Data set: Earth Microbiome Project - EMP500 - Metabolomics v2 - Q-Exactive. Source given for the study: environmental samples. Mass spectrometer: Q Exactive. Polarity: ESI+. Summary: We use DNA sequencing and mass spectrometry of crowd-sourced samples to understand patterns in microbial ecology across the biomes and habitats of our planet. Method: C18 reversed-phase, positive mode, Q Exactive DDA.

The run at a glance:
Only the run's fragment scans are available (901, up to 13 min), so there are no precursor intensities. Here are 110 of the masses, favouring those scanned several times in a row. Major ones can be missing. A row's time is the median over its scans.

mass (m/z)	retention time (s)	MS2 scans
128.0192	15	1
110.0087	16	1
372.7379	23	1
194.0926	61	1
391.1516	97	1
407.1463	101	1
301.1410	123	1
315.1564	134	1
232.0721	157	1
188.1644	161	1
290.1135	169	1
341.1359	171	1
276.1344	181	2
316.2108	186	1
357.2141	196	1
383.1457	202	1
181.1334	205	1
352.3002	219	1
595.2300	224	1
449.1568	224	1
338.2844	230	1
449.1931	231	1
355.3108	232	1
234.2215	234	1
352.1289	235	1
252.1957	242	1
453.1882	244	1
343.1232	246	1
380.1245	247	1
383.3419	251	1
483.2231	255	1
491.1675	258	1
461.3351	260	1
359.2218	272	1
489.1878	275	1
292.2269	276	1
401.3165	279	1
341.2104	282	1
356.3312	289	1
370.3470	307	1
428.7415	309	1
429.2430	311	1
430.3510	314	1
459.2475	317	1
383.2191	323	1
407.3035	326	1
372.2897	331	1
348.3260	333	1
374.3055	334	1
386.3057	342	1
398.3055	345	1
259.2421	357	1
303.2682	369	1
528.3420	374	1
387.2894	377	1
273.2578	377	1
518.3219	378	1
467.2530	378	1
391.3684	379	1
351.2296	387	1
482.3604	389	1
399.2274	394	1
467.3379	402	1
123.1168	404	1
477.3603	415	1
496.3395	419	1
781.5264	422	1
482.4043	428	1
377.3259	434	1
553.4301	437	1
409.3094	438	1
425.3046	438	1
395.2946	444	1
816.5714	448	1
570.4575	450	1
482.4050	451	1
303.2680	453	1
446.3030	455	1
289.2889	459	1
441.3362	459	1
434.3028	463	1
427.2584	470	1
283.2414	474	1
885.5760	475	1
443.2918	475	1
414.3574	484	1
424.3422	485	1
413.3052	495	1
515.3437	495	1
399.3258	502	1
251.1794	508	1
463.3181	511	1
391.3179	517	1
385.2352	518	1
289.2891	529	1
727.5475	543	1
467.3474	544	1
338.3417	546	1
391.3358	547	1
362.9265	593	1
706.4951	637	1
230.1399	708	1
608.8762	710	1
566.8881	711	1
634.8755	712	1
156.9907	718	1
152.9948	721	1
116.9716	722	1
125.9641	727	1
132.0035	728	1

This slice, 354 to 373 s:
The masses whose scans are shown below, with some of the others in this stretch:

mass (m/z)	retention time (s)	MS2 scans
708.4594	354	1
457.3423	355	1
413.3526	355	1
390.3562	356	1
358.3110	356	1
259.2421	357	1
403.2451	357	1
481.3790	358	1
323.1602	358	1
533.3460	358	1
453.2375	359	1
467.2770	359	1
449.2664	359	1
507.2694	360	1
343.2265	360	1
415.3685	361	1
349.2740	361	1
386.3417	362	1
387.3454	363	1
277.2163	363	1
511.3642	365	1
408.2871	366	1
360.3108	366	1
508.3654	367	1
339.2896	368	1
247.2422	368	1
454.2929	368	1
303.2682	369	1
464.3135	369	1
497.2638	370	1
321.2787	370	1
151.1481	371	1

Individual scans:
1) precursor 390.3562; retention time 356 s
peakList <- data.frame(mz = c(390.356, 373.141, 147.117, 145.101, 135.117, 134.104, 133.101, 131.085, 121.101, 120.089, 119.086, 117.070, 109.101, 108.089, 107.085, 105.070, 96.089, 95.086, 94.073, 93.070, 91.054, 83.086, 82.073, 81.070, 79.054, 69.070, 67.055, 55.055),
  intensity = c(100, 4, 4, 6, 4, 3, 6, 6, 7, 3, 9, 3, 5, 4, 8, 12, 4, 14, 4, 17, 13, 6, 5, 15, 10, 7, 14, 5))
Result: By mass alone: 147.117 C11H15+, 145.101 C11H13+, 135.117 C10H15+, 133.101 C10H13+, 131.085 C10H11+, 119.086 C9H11+, 117.070 C9H9+, 109.101 C8H13+, 107.085 C8H11+, 105.070 C8H9+, 95.086 C7H11+, 93.070 C7H9+, 91.054 C7H7+, 83.086 C6H11+, 81.070 C6H9+, 79.054 C6H7+, 69.070 C5H9+, 67.055 C5H7+. Commonly read as 91.054 (benzyl or tropylium), though other structures fit.

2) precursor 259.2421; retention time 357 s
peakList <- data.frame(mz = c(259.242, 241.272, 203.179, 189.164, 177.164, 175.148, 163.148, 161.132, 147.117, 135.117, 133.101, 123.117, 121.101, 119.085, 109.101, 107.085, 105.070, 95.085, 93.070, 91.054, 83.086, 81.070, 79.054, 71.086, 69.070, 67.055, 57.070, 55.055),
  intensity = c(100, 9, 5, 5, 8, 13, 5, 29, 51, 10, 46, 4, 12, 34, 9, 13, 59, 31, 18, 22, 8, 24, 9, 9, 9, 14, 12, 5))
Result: Ion formula C19H31+; adduct and structure open.
Peak assignments:
  55.055 C4H7+
  57.070 C4H9+
  67.055 C5H7+ (loss of C14H24)
  69.070 C5H9+ (loss of C14H22)
  71.086 C5H11+ (loss of C14H20)
  79.054 C6H7+ (loss of C13H24)
  81.070 C6H9+ (loss of C13H22)
  83.086 C6H11+ (loss of C13H20)
  91.054 C7H7+ (loss of C12H24)
  93.070 C7H9+ (loss of C12H22)
  95.085 C7H11+ (loss of C12H20)
  105.070 C8H9+ (loss of C11H22)
  107.085 C8H11+ (loss of C11H20)
  109.101 C8H13+ (loss of C11H18)
  119.085 C9H11+ (loss of C10H20)
  123.117 C9H15+ (loss of C10H16)
  133.101 C10H13+ (loss of C9H18)
  135.117 C10H15+ (loss of C9H16)
  147.117 C11H15+ (loss of C8H16)
  161.132 C12H17+ (loss of C7H14)
  163.148 C12H19+ (loss of C7H12)
  175.148 C13H19+ (loss of C6H12)
  177.164 C13H21+ (loss of C6H10)
  189.164 C14H21+ (loss of C5H10)
  203.179 C15H23+ (loss of C4H8)
  259.242 C19H31+ precursor

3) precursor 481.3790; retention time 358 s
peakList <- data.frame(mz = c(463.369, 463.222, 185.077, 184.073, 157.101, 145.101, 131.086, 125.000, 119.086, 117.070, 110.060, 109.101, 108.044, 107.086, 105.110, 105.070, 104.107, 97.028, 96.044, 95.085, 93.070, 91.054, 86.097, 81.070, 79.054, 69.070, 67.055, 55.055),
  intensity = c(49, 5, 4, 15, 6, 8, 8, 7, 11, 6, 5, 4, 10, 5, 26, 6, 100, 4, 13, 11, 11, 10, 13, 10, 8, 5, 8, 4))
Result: Best formula C31H48N2O2 as [M+H]+; not identified further.
Peak assignments:
  55.055 C4H7+
  67.055 C5H7+
  69.070 C5H9+
  79.054 C6H7+
  81.070 C6H9+
  86.097 C5H12N+
  91.054 C7H7+
  93.070 C7H9+
  95.085 C7H11+
  96.044 C5H6NO+
  97.028 C5H5O2+
  104.107 C5H14NO+
  105.070 C8H9+
  107.086 C8H11+
  108.044 C6H6NO+
  110.060 C6H8NO+
  117.070 C9H9+
  119.086 C9H11+
  131.086 C10H11+
  145.101 C11H13+
  157.101 C12H13+
  463.369 C31H47N2O+ (loss of H2O)

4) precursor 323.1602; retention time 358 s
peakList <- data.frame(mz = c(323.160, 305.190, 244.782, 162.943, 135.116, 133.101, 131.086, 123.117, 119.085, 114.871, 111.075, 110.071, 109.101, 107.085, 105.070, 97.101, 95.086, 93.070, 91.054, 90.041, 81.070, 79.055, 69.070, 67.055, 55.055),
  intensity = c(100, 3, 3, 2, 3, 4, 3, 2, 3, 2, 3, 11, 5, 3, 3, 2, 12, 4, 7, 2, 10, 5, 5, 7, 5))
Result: Best ion formula, uncertain: C16H23N2O5+. The call may need more than this one scan.
Peak assignments:
  55.055 C4H7+
  67.055 C5H7+
  69.070 C5H9+
  79.055 C6H7+
  81.070 C6H9+
  91.054 C7H7+
  93.070 C7H9+
  95.086 C7H11+
  97.101 C7H13+
  105.070 C8H9+
  107.085 C8H11+
  109.101 C8H13+
  119.085 C9H11+
  123.117 C9H15+
  131.086 C10H11+ (loss of C6H12N2O5)
  133.101 C10H13+ (loss of C6H10N2O5)
  135.116 C10H15+ (loss of C6H8N2O5)
  323.160 C16H23N2O5+ precursor

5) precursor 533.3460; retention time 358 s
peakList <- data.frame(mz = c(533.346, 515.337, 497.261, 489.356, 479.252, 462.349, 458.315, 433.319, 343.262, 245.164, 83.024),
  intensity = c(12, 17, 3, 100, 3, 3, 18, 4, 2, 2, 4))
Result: Losses from the precursor: H2O to 515.337, CO2 to 489.356, C2H5NO2 to 458.315.

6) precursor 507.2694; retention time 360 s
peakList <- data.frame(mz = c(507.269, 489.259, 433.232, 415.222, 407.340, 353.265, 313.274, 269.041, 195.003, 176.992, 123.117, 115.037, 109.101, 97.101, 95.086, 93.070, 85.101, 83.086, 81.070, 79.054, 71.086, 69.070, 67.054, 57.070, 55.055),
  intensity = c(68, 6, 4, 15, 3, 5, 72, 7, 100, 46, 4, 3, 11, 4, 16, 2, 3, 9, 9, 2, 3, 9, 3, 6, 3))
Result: [M+Na]+ of LPG 16:0, C22H45O9P.
Peak assignments:
  57.070 C4H9+
  69.070 C5H9+
  81.070 C6H9+
  83.086 C6H11+
  95.086 C7H11+
  109.101 C8H13+
  176.992 C3H7NaO5P+
  195.003 C3H9NaO6P+
  313.274 C19H37O3+ (loss of C3H8NaO6P)
  415.222 C19H37NaO6P+ (loss of C3H8O3)
  489.259 C22H43NaO8P+ (loss of H2O)
  507.269 C22H45NaO9P+ precursor

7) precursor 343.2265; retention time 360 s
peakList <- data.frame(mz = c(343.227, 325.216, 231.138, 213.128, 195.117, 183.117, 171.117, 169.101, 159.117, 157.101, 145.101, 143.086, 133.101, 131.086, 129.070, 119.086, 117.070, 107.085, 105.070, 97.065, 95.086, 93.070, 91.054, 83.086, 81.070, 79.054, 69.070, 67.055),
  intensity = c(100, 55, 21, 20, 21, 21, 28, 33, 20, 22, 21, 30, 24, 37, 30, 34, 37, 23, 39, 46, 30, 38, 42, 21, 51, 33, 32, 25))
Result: Ion formula C22H31O3+; adduct and structure open.
Peak assignments:
  67.055 C5H7+
  69.070 C5H9+
  79.054 C6H7+
  81.070 C6H9+
  83.086 C6H11+
  91.054 C7H7+
  93.070 C7H9+
  95.086 C7H11+
  97.065 C6H9O+
  105.070 C8H9+
  107.085 C8H11+
  117.070 C9H9+
  119.086 C9H11+
  129.070 C10H9+
  131.086 C10H11+
  133.101 C10H13+
  143.086 C11H11+
  145.101 C11H13+ (loss of C11H18O3)
  157.101 C12H13+ (loss of C10H18O3)
  159.117 C12H15+ (loss of C10H16O3)
  169.101 C13H13+ (loss of C9H18O3)
  171.117 C13H15+ (loss of C9H16O3)
  183.117 C14H15+ (loss of C8H16O3)
  195.117 C15H15+ (loss of C7H16O3)
  213.128 C15H17O+ (loss of C7H14O2)
  231.138 C15H19O2+ (loss of C7H12O)
  325.216 C22H29O2+ (loss of H2O)
  343.227 C22H31O3+ precursor

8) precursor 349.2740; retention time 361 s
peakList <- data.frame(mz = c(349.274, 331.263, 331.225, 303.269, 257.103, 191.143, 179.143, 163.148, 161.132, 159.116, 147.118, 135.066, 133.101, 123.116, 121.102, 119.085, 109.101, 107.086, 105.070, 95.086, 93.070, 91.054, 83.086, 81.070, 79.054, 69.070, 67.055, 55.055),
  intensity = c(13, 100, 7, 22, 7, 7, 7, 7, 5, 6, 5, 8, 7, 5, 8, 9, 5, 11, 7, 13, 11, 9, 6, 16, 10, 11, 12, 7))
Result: Ion formula C22H37O3+; adduct and structure open.
Peak assignments:
  55.055 C4H7+
  67.055 C5H7+
  69.070 C5H9+
  79.054 C6H7+
  81.070 C6H9+
  83.086 C6H11+
  91.054 C7H7+
  93.070 C7H9+
  95.086 C7H11+
  105.070 C8H9+
  107.086 C8H11+
  109.101 C8H13+
  119.085 C9H11+
  123.116 C9H15+
  133.101 C10H13+
  159.116 C12H15+ (loss of C10H22O3)
  161.132 C12H17+ (loss of C10H20O3)
  163.148 C12H19+ (loss of C10H18O3)
  179.143 C12H19O+ (loss of C10H18O2)
  191.143 C13H19O+ (loss of C9H18O2)
  303.269 C21H35O+ (loss of CH2O2)
  331.263 C22H35O2+ (loss of H2O)
  349.274 C22H37O3+ precursor
Ranked candidates for C22H36O3 [M+H]+:
  0.06 CC=Cc1oc(CCCCCCCCCCCCC(=O)O)c(C)c1C (in silico)
  0.06 CCCC=Cc1oc(CCCCCCCCCCC(=O)O)c(C)c1C
  0.88 none of these

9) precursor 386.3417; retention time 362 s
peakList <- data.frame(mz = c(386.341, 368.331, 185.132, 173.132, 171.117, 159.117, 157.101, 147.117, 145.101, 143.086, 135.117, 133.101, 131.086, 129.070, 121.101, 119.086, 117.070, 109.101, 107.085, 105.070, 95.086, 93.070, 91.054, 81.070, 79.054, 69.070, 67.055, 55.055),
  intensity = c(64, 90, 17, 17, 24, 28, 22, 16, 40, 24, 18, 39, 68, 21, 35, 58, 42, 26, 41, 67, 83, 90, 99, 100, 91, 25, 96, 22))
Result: Ion formula C26H44NO+; adduct and structure open.
Peak assignments:
  55.055 C4H7+
  67.055 C5H7+
  69.070 C5H9+
  79.054 C6H7+
  81.070 C6H9+
  91.054 C7H7+
  93.070 C7H9+
  95.086 C7H11+
  105.070 C8H9+
  107.085 C8H11+
  109.101 C8H13+
  117.070 C9H9+
  119.086 C9H11+
  129.070 C10H9+
  131.086 C10H11+
  133.101 C10H13+
  135.117 C10H15+
  143.086 C11H11+
  145.101 C11H13+
  147.117 C11H15+
  157.101 C12H13+
  159.117 C12H15+
  171.117 C13H15+
  173.132 C13H17+
  185.132 C14H17+
  368.331 C26H42N+ (loss of H2O)
  386.341 C26H44NO+ precursor

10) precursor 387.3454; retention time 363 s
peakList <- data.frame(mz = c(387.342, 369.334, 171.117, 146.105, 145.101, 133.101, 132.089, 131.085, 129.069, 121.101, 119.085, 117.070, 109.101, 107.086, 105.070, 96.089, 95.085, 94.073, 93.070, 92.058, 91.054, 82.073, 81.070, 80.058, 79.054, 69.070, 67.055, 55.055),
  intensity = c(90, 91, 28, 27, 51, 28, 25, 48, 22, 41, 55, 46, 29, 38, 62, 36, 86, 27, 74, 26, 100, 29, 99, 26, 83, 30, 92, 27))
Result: Ion formula C26H44NO+; adduct and structure open. What was isolated is the M+1 isotope of that ion.

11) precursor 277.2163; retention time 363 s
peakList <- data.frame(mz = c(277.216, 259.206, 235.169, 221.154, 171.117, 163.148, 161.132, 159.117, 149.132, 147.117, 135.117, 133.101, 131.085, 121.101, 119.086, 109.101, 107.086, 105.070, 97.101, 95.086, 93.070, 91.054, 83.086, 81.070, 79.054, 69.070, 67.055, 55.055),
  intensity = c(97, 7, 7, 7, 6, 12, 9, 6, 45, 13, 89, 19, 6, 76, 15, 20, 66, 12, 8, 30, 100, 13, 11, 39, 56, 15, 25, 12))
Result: Ion formula C18H29O2+; adduct and structure open.
Peak assignments:
  55.055 C4H7+
  67.055 C5H7+
  69.070 C5H9+
  79.054 C6H7+ (loss of C12H22O2)
  81.070 C6H9+ (loss of C12H20O2)
  83.086 C6H11+ (loss of C12H18O2)
  91.054 C7H7+ (loss of C11H22O2)
  93.070 C7H9+ (loss of C11H20O2)
  95.086 C7H11+ (loss of C11H18O2)
  97.101 C7H13+ (loss of C11H16O2)
  105.070 C8H9+ (loss of C10H20O2)
  107.086 C8H11+ (loss of C10H18O2)
  109.101 C8H13+ (loss of C10H16O2)
  119.086 C9H11+ (loss of C9H18O2)
  131.085 C10H11+ (loss of C8H18O2)
  133.101 C10H13+ (loss of C8H16O2)
  135.117 C10H15+ (loss of C8H14O2)
  147.117 C11H15+ (loss of C7H14O2)
  149.132 C11H17+ (loss of C7H12O2)
  159.117 C12H15+ (loss of C6H14O2)
  161.132 C12H17+ (loss of C6H12O2)
  163.148 C12H19+ (loss of C6H10O2)
  221.154 C14H21O2+ (loss of C4H8)
  235.169 C15H23O2+ (loss of C3H6)
  259.206 C18H27O+ (loss of H2O)
  277.216 C18H29O2+ precursor

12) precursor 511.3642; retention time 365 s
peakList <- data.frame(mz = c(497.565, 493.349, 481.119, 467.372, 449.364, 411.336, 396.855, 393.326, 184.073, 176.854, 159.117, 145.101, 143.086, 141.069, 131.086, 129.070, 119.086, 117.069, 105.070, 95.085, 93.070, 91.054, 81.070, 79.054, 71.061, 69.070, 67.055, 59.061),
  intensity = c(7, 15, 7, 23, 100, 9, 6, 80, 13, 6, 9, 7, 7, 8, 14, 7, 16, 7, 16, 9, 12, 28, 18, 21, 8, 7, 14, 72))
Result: By mass alone: 159.117 C12H15+, 145.101 C11H13+, 143.086 C11H11+, 131.086 C10H11+, 119.086 C9H11+, 105.070 C8H9+, 95.085 C7H11+, 93.070 C7H9+, 91.054 C7H7+, 81.070 C6H9+, 79.054 C6H7+, 71.061 C3H7N2+, 69.070 C5H9+, 67.055 C5H7+, 59.061 C2H7N2+. Commonly read as 91.054 (benzyl or tropylium), though other structures fit. Candidate ion formulas, none certain: C30H47N4O3+, score 0.15.

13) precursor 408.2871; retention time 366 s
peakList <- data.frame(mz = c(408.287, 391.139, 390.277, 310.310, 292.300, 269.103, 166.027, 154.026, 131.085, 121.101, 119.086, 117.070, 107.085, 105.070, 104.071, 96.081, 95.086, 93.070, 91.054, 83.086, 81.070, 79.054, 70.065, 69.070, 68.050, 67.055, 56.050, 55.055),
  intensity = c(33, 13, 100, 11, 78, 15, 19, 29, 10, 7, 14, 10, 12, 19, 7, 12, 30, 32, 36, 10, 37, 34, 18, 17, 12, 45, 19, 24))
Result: C20H43NO5P+; most likely C20H42NO5P as [M+H]+. No structure assigned.
Peak assignments:
  55.055 C4H7+
  56.050 C3H6N+
  67.055 C5H7+
  68.050 C4H6N+
  69.070 C5H9+
  70.065 C4H8N+
  79.054 C6H7+
  81.070 C6H9+
  83.086 C6H11+
  91.054 C7H7+
  93.070 C7H9+
  95.086 C7H11+
  96.081 C6H10N+
  104.071 C4H10NO2+
  105.070 C8H9+
  107.085 C8H11+
  117.070 C9H9+
  119.086 C9H11+
  131.085 C10H11+
  154.026 C3H9NO4P+
  166.027 C4H9NO4P+
  310.310 C20H40NO+ (loss of H3PO4)
  390.277 C20H41NO4P+ (loss of H2O)
  408.287 C20H43NO5P+ precursor

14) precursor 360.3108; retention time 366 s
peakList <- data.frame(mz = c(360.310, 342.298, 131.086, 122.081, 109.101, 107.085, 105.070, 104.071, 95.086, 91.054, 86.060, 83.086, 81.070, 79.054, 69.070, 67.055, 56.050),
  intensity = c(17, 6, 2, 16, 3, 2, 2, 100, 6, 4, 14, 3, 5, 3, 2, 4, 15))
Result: Ion formula C20H42NO4+; adduct and structure open. Likely class: Fatty Acyls.
Peak assignments:
  56.050 C3H6N+
  67.055 C5H7+
  81.070 C6H9+
  86.060 C4H8NO+
  91.054 C7H7+
  95.086 C7H11+
  104.071 C4H10NO2+
  122.081 C4H12NO3+
  360.310 C20H42NO4+ precursor

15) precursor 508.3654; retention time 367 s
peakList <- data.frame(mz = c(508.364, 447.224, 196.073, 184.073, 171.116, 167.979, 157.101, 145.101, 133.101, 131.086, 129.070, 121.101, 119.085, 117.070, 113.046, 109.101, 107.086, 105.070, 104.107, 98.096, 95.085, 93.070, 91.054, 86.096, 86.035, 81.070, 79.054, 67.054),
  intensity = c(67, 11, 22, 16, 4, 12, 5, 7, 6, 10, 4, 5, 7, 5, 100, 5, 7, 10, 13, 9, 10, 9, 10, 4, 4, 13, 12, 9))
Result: By mass alone: 145.101 C11H13+, 133.101 C10H13+, 131.086 C10H11+, 119.085 C9H11+, 109.101 C8H13+, 107.086 C8H11+, 105.070 C8H9+, 104.107 C5H14NO+, 98.096 C6H12N+, 95.085 C7H11+, 93.070 C7H9+, 91.054 C7H7+, 81.070 C6H9+, 79.054 C6H7+, 67.054 C5H7+.

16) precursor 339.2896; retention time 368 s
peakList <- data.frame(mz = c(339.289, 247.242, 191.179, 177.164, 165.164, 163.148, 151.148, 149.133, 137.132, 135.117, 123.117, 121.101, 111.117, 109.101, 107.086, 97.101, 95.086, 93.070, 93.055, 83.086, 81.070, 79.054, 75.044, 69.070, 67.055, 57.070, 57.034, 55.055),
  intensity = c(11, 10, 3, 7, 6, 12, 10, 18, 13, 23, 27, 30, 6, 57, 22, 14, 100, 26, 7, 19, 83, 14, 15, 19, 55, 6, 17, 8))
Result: C21H39O3+; most likely C21H40O4 as [M+H-H2O]+. No structure assigned. Likely class: Glycerolipids.
Peak assignments:
  55.055 C4H7+
  57.034 C3H5O+
  57.070 C4H9+
  67.055 C5H7+
  69.070 C5H9+
  75.044 C3H7O2+
  79.054 C6H7+
  81.070 C6H9+
  83.086 C6H11+
  93.055 C3H9O3+
  93.070 C7H9+
  95.086 C7H11+
  97.101 C7H13+
  107.086 C8H11+
  109.101 C8H13+
  111.117 C8H15+
  123.117 C9H15+
  135.117 C10H15+
  137.132 C10H17+
  149.133 C11H17+ (loss of C10H22O3)
  151.148 C11H19+ (loss of C10H20O3)
  163.148 C12H19+ (loss of C9H20O3)
  165.164 C12H21+ (loss of C9H18O3)
  177.164 C13H21+ (loss of C8H18O3)
  247.242 C18H31+ (loss of C3H8O3)
  339.289 C21H39O3+ precursor

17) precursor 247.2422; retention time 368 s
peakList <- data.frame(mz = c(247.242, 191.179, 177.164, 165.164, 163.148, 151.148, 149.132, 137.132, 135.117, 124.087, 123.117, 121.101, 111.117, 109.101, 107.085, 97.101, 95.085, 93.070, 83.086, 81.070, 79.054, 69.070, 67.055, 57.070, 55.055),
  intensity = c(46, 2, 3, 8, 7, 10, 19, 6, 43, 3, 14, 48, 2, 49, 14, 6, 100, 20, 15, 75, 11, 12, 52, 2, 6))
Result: Ion formula C18H31+; adduct and structure open.
Peak assignments:
  55.055 C4H7+ (loss of C14H24)
  67.055 C5H7+ (loss of C13H24)
  69.070 C5H9+ (loss of C13H22)
  79.054 C6H7+ (loss of C12H24)
  81.070 C6H9+ (loss of C12H22)
  83.086 C6H11+ (loss of C12H20)
  93.070 C7H9+ (loss of C11H22)
  95.085 C7H11+ (loss of C11H20)
  97.101 C7H13+ (loss of C11H18)
  107.085 C8H11+ (loss of C10H20)
  109.101 C8H13+ (loss of C10H18)
  123.117 C9H15+ (loss of C9H16)
  135.117 C10H15+ (loss of C8H16)
  137.132 C10H17+ (loss of C8H14)
  149.132 C11H17+ (loss of C7H14)
  151.148 C11H19+ (loss of C7H12)
  163.148 C12H19+ (loss of C6H12)
  165.164 C12H21+ (loss of C6H10)
  247.242 C18H31+ precursor

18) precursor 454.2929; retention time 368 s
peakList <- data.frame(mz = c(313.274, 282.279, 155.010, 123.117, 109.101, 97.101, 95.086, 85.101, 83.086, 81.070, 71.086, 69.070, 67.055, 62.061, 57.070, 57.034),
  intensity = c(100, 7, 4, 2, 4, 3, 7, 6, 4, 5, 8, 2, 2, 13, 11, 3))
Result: [M+H]+ of LPE 16:0, C21H44NO7P (rule-based lipid annotation).
Peak assignments:
  57.070 C4H9+
  62.061 C2H8NO+
  71.086 C5H11+
  81.070 C6H9+
  85.101 C6H13+
  95.086 C7H11+
  109.101 C8H13+
  282.279 C18H36NO+ (loss of C3H9O6P)
  313.274 C19H37O3+ (loss of C2H8NO4P)

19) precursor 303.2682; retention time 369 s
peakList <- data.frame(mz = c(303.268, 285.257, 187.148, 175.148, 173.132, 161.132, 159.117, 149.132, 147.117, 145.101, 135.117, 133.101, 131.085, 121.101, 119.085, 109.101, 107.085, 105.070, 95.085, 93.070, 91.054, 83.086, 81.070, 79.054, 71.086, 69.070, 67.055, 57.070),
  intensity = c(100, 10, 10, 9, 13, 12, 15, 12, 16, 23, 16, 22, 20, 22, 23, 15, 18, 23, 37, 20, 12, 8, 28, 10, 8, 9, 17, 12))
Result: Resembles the [M+H-H2O]+ spectrum of FA 20:3 (m/z 289.2526); the precursor differs by +CH2. That gives C21H35O+. Reads as one more CH2 (methylated form or homolog).
Peak assignments:
  57.070 C4H9+
  67.055 C5H7+
  69.070 C5H9+
  71.086 C5H11+
  79.054 C6H7+
  81.070 C6H9+
  83.086 C6H11+
  91.054 C7H7+
  93.070 C7H9+
  95.085 C7H11+
  105.070 C8H9+ (loss of C13H26O)
  107.085 C8H11+ (loss of C13H24O)
  109.101 C8H13+ (loss of C13H22O)
  119.085 C9H11+ (loss of C12H24O)
  131.085 C10H11+ (loss of C11H24O)
  133.101 C10H13+ (loss of C11H22O)
  135.117 C10H15+ (loss of C11H20O)
  145.101 C11H13+ (loss of C10H22O)
  147.117 C11H15+ (loss of C10H20O)
  149.132 C11H17+ (loss of C10H18O)
  159.117 C12H15+ (loss of C9H20O)
  161.132 C12H17+ (loss of C9H18O)
  173.132 C13H17+ (loss of C8H18O)
  175.148 C13H19+ (loss of C8H16O)
  187.148 C14H19+ (loss of C7H16O)
  285.257 C21H33+ (loss of H2O)
  303.268 C21H35O+ precursor

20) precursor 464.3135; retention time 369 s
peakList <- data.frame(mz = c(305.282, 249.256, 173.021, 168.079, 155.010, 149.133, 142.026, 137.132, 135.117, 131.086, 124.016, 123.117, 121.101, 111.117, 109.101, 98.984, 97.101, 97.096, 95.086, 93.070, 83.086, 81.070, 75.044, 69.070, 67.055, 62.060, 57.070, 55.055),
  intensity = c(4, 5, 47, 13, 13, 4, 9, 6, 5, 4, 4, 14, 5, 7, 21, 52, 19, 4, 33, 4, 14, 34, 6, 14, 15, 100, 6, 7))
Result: Tentatively the lipid LPE O-18:2 (C23H46NO6P, [M+H]+).
Peak assignments:
  55.055 C4H7+
  57.070 C4H9+
  62.060 C2H8NO+
  67.055 C5H7+
  69.070 C5H9+
  75.044 C3H7O2+
  81.070 C6H9+
  83.086 C6H11+
  93.070 C7H9+
  95.086 C7H11+
  97.101 C7H13+
  98.984 H4O4P+
  109.101 C8H13+
  111.117 C8H15+
  123.117 C9H15+
  124.016 C2H7NO3P+
  131.086 C10H11+
  135.117 C10H15+
  137.132 C10H17+
  142.026 C2H9NO4P+
  149.133 C11H17+
  155.010 C3H8O5P+
  168.079 C5H15NO3P+
  173.021 C3H10O6P+

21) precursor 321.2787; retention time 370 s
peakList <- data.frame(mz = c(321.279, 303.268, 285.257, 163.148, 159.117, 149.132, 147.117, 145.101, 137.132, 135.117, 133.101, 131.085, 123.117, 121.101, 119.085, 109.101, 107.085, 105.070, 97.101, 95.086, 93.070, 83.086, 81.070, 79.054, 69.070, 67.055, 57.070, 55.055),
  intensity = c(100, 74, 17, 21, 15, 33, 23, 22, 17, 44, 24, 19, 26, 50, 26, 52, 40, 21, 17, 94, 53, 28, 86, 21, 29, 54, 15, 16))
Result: Level 3: related to the [M+H]+ ion of rosiptor, C=C1CCC2C(CN)C(C3(C)CCC(O)CC3CO)CCC12C, with +CH -N (-0.9952 Da). So [M+H]+ of C21H36O2. The scaffold is a hypothesis.
Peak assignments:
  55.055 C4H7+
  67.055 C5H7+
  69.070 C5H9+
  79.054 C6H7+
  81.070 C6H9+
  83.086 C6H11+
  93.070 C7H9+
  95.086 C7H11+
  97.101 C7H13+
  105.070 C8H9+
  107.085 C8H11+
  109.101 C8H13+
  119.085 C9H11+
  123.117 C9H15+ (loss of C12H22O2)
  131.085 C10H11+
  133.101 C10H13+ (loss of C11H24O2)
  135.117 C10H15+ (loss of C11H22O2)
  145.101 C11H13+
  147.117 C11H15+ (loss of C10H22O2)
  149.132 C11H17+ (loss of C10H20O2)
  159.117 C12H15+
  163.148 C12H19+ (loss of C9H18O2)
  285.257 C21H33+ (loss of 2 H2O)
  303.268 C21H35O+ (loss of H2O)
  321.279 C21H37O2+ precursor

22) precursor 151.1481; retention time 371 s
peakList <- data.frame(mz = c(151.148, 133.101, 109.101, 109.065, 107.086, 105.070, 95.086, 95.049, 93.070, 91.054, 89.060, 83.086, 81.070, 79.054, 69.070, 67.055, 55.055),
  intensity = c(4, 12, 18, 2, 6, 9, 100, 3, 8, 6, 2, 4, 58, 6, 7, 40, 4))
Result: Ion formula C11H19+; adduct and structure open.
Peak assignments:
  55.055 C4H7+ (loss of C7H12)
  67.055 C5H7+ (loss of C6H12)
  69.070 C5H9+ (loss of C6H10)
  79.054 C6H7+ (loss of C5H12)
  81.070 C6H9+ (loss of C5H10)
  93.070 C7H9+ (loss of C4H10)
  95.086 C7H11+ (loss of C4H8)
  107.086 C8H11+ (loss of C3H8)
  109.101 C8H13+ (loss of C3H6)
  151.148 C11H19+ precursor

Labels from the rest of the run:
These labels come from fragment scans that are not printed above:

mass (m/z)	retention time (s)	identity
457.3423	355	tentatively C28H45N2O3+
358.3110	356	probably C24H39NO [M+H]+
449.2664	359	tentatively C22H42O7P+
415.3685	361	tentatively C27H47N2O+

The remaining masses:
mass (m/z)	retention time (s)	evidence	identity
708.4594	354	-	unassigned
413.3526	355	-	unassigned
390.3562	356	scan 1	unassigned
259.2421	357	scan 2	C19H31+
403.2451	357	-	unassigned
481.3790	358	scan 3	probably C31H48N2O2 [M+H]+
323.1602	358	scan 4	tentatively C16H23N2O5+
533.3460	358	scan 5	unassigned
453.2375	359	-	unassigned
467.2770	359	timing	probably [M+H-H2O]+ of the molecule that gives 507.2694 (LPG 16:0)
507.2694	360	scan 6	LPG 16:0, C22H45O9P [M+Na]+
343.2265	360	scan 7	C22H31O3+
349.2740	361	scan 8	C22H37O3+
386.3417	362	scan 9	C26H44NO+
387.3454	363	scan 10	perhaps an isotope peak of C26H44NO+
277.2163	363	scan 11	C18H29O2+
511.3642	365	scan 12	unassigned
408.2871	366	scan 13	probably C20H42NO5P [M+H]+
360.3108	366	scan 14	C20H42NO4+
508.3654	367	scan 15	unassigned
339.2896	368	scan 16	probably C21H40O4 [M+H-H2O]+
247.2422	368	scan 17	C18H31+
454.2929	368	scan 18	LPE 16:0, C21H44NO7P [M+H]+
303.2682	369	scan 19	C21H35O+
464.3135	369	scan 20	tentatively LPE O-18:2, C23H46NO6P [M+H]+
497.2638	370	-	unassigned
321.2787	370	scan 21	probably C21H36O2 [M+H]+
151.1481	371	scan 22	C11H19+

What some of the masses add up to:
- At 360 s, 2 masses probably come from one molecule, LPG 16:0 (C22H45O9P): 507.2694 [M+Na]+ and 467.2770 [M+H-H2O]+.